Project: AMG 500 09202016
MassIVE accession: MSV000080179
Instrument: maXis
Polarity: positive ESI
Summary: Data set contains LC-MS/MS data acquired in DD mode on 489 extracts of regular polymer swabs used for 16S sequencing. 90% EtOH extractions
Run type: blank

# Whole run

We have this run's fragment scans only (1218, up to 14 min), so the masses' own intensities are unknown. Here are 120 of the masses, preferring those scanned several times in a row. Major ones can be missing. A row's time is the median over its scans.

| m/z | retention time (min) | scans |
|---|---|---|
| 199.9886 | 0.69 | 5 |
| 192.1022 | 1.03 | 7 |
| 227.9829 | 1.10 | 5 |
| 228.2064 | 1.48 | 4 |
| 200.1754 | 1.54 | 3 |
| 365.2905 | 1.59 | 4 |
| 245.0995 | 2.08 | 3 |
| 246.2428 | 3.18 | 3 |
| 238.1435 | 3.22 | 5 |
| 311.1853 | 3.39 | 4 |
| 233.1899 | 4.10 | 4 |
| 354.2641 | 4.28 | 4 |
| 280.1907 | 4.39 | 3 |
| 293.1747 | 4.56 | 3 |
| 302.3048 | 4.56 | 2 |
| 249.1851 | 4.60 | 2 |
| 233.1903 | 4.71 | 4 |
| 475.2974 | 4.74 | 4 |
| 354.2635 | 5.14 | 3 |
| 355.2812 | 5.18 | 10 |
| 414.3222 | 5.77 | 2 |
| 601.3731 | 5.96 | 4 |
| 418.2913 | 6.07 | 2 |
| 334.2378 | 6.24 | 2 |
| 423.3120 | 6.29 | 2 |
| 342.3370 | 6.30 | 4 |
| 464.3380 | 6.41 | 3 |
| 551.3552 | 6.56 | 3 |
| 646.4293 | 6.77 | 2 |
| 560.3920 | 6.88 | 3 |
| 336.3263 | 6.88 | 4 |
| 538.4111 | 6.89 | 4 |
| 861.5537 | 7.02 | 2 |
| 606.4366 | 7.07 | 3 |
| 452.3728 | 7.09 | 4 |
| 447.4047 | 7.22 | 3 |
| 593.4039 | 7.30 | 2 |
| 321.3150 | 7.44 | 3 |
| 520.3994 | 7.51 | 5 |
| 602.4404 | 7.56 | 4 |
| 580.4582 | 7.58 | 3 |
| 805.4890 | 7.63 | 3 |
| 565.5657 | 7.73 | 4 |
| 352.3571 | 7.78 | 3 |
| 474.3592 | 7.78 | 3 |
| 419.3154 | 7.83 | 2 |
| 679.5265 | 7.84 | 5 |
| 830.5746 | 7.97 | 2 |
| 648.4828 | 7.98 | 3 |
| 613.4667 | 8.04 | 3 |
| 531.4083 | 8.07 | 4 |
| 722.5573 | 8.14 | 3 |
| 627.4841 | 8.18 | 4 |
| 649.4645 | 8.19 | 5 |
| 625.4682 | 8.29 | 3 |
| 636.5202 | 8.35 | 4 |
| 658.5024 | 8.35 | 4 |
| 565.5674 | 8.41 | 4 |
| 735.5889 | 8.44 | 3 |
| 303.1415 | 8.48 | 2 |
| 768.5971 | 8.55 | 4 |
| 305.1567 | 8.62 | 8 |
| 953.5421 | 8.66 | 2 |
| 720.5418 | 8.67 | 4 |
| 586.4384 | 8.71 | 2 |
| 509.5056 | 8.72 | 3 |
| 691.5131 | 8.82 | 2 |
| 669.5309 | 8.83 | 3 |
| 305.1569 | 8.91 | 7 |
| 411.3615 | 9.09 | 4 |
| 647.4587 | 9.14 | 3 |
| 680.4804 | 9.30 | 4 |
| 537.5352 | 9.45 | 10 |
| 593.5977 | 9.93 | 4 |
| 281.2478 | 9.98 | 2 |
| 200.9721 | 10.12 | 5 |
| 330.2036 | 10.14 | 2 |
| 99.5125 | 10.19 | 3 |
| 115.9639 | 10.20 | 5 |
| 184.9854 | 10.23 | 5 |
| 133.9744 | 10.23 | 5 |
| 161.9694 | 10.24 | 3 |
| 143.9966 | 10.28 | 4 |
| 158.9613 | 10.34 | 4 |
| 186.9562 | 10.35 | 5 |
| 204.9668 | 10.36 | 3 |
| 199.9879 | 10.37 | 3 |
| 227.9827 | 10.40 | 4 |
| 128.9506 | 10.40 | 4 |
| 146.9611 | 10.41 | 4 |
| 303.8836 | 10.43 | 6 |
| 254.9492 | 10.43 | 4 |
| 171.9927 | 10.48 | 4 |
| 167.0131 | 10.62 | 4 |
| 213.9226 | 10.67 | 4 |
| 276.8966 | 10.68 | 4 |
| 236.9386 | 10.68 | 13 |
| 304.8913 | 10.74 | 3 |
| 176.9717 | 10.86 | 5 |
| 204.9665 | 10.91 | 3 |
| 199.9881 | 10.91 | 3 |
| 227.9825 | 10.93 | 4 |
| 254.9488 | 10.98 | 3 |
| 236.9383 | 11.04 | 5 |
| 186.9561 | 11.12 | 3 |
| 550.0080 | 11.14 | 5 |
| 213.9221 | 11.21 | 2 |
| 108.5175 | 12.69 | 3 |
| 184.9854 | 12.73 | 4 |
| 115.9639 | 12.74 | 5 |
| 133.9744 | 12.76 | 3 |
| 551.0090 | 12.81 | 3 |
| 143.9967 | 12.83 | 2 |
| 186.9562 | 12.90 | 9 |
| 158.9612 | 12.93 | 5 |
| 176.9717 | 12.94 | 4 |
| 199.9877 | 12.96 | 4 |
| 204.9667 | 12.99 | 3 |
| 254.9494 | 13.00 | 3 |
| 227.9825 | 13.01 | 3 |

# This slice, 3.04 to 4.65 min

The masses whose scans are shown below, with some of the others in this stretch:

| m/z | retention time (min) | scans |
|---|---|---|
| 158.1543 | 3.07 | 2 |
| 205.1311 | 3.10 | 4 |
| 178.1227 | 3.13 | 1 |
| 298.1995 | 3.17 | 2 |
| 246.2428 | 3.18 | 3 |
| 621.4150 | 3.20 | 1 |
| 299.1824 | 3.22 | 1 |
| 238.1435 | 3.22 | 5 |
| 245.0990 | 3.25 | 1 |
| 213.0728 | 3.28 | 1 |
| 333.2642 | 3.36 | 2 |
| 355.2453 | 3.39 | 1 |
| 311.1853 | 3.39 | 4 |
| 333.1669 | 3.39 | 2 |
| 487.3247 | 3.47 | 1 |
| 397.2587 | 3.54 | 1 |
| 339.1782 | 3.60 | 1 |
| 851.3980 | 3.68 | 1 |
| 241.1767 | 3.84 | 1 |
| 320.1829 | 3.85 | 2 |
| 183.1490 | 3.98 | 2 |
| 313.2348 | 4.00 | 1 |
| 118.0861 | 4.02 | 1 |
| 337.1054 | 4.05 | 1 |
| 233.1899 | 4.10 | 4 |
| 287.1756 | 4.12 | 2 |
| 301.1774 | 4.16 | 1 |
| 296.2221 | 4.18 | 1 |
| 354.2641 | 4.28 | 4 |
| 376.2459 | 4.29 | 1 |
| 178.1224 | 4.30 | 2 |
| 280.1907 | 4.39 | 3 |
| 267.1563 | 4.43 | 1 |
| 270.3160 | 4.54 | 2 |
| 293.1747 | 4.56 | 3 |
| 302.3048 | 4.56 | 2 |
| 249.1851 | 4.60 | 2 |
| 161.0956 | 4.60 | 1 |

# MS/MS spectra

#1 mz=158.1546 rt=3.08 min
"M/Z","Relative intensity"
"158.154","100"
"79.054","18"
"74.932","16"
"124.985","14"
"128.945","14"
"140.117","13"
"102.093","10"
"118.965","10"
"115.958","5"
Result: Ion formula probably C9H20NO+. A better scan would help confirm this.

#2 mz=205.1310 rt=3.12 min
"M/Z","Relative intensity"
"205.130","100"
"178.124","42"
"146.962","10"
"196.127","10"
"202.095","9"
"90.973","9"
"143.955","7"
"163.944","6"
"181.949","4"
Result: Ion formula C10H18N2NaO+; adduct and structure open. A better scan would help confirm this.

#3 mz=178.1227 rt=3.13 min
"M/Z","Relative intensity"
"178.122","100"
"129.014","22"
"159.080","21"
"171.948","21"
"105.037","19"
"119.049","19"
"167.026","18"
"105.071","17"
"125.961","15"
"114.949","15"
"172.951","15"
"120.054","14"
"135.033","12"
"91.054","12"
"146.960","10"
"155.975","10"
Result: Ion formula probably C11H16NO+. Some main peaks are unassigned, so the spectrum may be mixed.

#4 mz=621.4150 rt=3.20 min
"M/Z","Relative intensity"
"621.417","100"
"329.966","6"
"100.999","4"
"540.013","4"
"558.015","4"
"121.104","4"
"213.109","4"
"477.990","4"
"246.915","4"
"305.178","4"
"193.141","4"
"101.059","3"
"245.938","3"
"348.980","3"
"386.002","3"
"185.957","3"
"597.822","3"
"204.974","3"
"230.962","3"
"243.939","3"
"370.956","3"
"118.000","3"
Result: Ion formula probably C30H62NaO11+. This ion alone may not settle the call.

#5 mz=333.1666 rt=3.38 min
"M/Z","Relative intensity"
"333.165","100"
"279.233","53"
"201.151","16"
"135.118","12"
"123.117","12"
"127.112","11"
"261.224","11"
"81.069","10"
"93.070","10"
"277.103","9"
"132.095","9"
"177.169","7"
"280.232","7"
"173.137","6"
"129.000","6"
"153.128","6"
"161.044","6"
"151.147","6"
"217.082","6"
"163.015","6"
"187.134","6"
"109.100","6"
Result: Ion formula probably C17H26NaO5+. This ion alone may not settle the call.

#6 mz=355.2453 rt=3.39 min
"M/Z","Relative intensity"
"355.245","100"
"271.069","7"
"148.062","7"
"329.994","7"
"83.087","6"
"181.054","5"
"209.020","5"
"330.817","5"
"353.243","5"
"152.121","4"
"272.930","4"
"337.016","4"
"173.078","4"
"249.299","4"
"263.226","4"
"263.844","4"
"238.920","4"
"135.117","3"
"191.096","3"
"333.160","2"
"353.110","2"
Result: Ion formula probably C18H36NaO5+. This ion alone may not settle the call.

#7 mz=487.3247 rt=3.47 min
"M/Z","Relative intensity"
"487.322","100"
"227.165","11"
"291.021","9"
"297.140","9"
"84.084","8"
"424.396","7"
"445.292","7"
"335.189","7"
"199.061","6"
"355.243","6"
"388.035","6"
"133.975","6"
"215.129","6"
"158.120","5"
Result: Ion formula probably C24H48NaO8+. This ion alone may not settle the call.

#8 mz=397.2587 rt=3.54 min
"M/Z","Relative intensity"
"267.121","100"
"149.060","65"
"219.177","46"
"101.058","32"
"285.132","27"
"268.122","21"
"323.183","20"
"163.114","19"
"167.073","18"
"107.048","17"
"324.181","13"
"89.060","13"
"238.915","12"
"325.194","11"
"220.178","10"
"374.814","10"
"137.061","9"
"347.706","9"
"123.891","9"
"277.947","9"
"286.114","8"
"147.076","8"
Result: No formula scored well. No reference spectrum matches.

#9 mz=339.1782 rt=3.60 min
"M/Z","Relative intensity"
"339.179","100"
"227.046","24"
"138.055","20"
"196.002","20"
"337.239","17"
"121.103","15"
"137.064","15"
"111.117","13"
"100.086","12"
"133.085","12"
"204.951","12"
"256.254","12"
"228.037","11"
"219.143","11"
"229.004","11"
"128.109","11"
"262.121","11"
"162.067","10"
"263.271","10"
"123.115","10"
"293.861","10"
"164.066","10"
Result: No formula scored well. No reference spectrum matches.

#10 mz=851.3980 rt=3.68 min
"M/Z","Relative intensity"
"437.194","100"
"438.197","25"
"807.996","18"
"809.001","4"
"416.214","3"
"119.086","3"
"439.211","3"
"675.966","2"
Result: Ion formula probably C48H60NaO12+. Confidence 0.79.

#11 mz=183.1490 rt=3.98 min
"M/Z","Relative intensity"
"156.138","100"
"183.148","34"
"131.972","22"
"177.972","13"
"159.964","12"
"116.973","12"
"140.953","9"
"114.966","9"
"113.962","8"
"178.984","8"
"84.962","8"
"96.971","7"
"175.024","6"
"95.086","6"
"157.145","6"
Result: C10H19N2O+; most likely C10H18N2O as [M+H]+. No structure assigned. A better scan would help confirm this. Confidence 0.85.
Annotated peaks:
  m/z 95.086 C7H11+ (loss of C3H8N2O)
  m/z 156.138 C9H18NO+ (loss of HCN)
  m/z 183.148 C10H19N2O+ (precursor)

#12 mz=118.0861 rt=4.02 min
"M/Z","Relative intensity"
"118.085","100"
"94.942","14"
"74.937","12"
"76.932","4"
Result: Ion formula probably C5H12NO2+.

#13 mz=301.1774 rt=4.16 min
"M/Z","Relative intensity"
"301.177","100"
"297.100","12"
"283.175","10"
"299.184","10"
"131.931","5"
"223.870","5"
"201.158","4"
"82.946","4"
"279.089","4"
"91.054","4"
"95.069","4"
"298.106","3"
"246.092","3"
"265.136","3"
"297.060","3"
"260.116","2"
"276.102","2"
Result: Ion formula C17H26NaO3+; adduct and structure open. This ion alone may not settle the call.

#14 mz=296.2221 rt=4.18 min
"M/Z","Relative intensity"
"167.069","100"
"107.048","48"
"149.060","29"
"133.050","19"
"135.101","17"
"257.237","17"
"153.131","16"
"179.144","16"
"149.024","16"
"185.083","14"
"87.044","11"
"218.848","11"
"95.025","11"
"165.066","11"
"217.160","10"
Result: Ion formula C17H30NO3+; adduct and structure open.

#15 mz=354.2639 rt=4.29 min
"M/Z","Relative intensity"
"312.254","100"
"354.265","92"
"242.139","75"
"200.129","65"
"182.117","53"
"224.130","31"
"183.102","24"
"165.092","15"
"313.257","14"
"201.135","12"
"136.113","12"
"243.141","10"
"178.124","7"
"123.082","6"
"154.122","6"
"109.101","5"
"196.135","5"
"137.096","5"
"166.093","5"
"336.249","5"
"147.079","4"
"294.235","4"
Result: Ion formula C20H36NO4+; adduct and structure open. Confidence 1.00.
Annotated peaks:
  m/z 109.101 C8H13+
  m/z 136.113 C9H14N+
  m/z 137.096 C9H13O+
  m/z 147.079 C10H11O+
  m/z 154.122 C9H16NO+
  m/z 165.092 C10H13O2+
  m/z 182.117 C10H16NO2+
  m/z 183.102 C10H15O3+
  m/z 200.129 C10H18NO3+
  m/z 242.139 C12H20NO4+
  m/z 312.254 C18H34NO3+ (loss of C2H2O)
  m/z 354.265 C20H36NO4+ (precursor)

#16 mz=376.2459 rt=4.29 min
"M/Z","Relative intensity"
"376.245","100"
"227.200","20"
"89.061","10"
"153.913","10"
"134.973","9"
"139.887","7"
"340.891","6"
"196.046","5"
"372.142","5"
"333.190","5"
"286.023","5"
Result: Ion formula C20H35NNaO4+; adduct and structure open. This ion alone may not settle the call.

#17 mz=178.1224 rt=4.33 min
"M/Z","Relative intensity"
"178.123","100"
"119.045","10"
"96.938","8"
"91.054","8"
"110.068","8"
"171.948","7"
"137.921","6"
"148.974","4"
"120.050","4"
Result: Ion formula probably C11H16NO+.

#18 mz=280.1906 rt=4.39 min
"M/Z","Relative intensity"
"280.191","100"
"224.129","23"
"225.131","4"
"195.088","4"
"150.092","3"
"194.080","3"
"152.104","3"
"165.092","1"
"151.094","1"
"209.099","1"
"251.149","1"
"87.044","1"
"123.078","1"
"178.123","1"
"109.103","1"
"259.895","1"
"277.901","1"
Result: C16H26NO3+; most likely C16H25NO3 as [M+H]+. No structure assigned. Confidence 0.96.
Annotated peaks:
  m/z 150.092 C9H12NO+
  m/z 194.080 C10H12NO3+ (loss of C6H14)
  m/z 195.088 C10H13NO3+•
  m/z 224.129 C12H18NO3+ (loss of C4H8)
  m/z 280.191 C16H26NO3+ (precursor)

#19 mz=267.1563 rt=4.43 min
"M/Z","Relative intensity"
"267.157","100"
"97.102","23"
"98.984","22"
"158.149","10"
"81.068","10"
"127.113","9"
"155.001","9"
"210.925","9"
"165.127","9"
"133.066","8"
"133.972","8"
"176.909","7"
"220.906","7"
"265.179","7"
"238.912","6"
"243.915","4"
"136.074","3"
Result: Ion formula probably C13H24NaO4+. This ion alone may not settle the call.

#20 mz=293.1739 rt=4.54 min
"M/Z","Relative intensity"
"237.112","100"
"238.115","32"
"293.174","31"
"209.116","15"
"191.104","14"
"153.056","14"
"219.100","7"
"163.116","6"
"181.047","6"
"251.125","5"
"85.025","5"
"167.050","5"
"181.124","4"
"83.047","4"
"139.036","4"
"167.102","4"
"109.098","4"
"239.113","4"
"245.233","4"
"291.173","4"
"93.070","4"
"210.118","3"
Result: C17H25O4+; most likely C17H24O4 as [M+H]+. No structure assigned. A better scan would help confirm this. Confidence 0.75.
Annotated peaks:
  m/z 209.116 C12H17O3+ (loss of C5H8O)
  m/z 219.100 C13H15O3+ (loss of C4H10O)
  m/z 237.112 C13H17O4+ (loss of C4H8)
  m/z 293.174 C17H25O4+ (precursor)

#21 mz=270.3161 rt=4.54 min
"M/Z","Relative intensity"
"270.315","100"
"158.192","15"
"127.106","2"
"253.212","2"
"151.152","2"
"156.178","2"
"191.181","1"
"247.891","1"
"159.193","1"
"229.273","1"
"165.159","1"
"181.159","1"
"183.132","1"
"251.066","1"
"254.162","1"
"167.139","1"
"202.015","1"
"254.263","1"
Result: Ion formula probably C18H40N+.

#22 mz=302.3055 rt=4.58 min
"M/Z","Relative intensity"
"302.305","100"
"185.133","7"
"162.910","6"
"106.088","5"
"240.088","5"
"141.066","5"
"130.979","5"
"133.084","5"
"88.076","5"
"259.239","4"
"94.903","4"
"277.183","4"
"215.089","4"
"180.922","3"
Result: Ion formula C18H40NO2+; adduct and structure open.

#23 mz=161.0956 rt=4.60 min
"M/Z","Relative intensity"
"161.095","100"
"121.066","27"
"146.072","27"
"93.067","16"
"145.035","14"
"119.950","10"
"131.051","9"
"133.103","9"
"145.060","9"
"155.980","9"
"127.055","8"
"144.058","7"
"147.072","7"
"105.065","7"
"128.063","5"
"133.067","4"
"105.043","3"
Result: Ion formula probably C11H13O+. The call may need more than this one scan.

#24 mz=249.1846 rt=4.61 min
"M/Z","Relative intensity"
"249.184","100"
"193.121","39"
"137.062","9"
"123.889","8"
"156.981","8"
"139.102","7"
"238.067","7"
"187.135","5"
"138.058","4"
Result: Ion formula probably C16H25O2+.

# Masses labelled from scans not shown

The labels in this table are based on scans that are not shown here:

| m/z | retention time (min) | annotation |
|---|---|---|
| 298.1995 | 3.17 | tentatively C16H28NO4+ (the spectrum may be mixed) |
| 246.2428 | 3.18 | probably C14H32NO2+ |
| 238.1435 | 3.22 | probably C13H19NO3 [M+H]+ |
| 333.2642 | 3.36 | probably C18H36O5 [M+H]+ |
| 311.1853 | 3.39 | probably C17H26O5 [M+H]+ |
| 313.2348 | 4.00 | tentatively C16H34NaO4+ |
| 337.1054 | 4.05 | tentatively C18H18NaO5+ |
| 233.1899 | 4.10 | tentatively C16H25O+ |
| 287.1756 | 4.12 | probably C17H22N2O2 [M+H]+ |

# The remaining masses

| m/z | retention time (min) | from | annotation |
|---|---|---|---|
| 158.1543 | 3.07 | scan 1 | tentatively C9H20NO+ |
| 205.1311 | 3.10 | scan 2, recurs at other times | probably C10H18N2NaO+ (perhaps background, or a peak's tail) |
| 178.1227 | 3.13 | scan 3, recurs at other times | tentatively C11H16NO+ (the spectrum may be mixed) (perhaps background, or a peak's tail) |
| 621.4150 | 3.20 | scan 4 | tentatively C30H62NaO11+ |
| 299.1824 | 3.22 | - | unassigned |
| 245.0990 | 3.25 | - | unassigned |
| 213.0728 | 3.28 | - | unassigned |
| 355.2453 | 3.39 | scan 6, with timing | probably [M+Na]+ of the molecule that gives 333.2642 (C18H36O5) |
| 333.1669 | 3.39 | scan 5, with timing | probably [M+Na]+ of the molecule that gives 311.1853 (C17H26O5) |
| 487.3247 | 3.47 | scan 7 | tentatively C24H48NaO8+ |
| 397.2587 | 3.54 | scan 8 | unassigned |
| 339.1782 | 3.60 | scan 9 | unassigned |
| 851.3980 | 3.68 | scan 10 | tentatively C48H60NaO12+ |
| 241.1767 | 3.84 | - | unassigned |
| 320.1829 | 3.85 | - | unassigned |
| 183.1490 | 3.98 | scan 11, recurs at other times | probably C10H18N2O [M+H]+ (perhaps background, or a peak's tail) |
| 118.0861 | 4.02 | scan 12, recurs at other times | tentatively C5H12NO2+ (perhaps background, or a peak's tail) |
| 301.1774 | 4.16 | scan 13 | probably C17H26NaO3+ |
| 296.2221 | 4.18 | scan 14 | probably C17H30NO3+ |
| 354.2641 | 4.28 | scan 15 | C20H36NO4+ |
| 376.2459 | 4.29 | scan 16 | probably C20H35NNaO4+ |
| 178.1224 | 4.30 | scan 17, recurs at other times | tentatively C11H16NO+ (perhaps background, or a peak's tail) |
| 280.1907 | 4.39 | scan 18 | probably C16H25NO3 [M+H]+ |
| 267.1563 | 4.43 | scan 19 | tentatively C13H24NaO4+ |
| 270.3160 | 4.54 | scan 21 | tentatively C18H40N+ |
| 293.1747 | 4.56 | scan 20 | probably C17H24O4 [M+H]+ |
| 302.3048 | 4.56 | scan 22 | probably C18H40NO2+ |
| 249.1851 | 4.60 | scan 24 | tentatively C16H25O2+ |
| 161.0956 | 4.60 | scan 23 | tentatively C11H13O+ |

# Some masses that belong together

- At 3.36 min, 2 masses probably come from one molecule, C18H36O5: 333.2642 [M+H]+ and 355.2453 [M+Na]+.
- At 3.39 min, 2 masses probably come from one molecule, C17H26O5: 311.1853 [M+H]+ and 333.1669 [M+Na]+.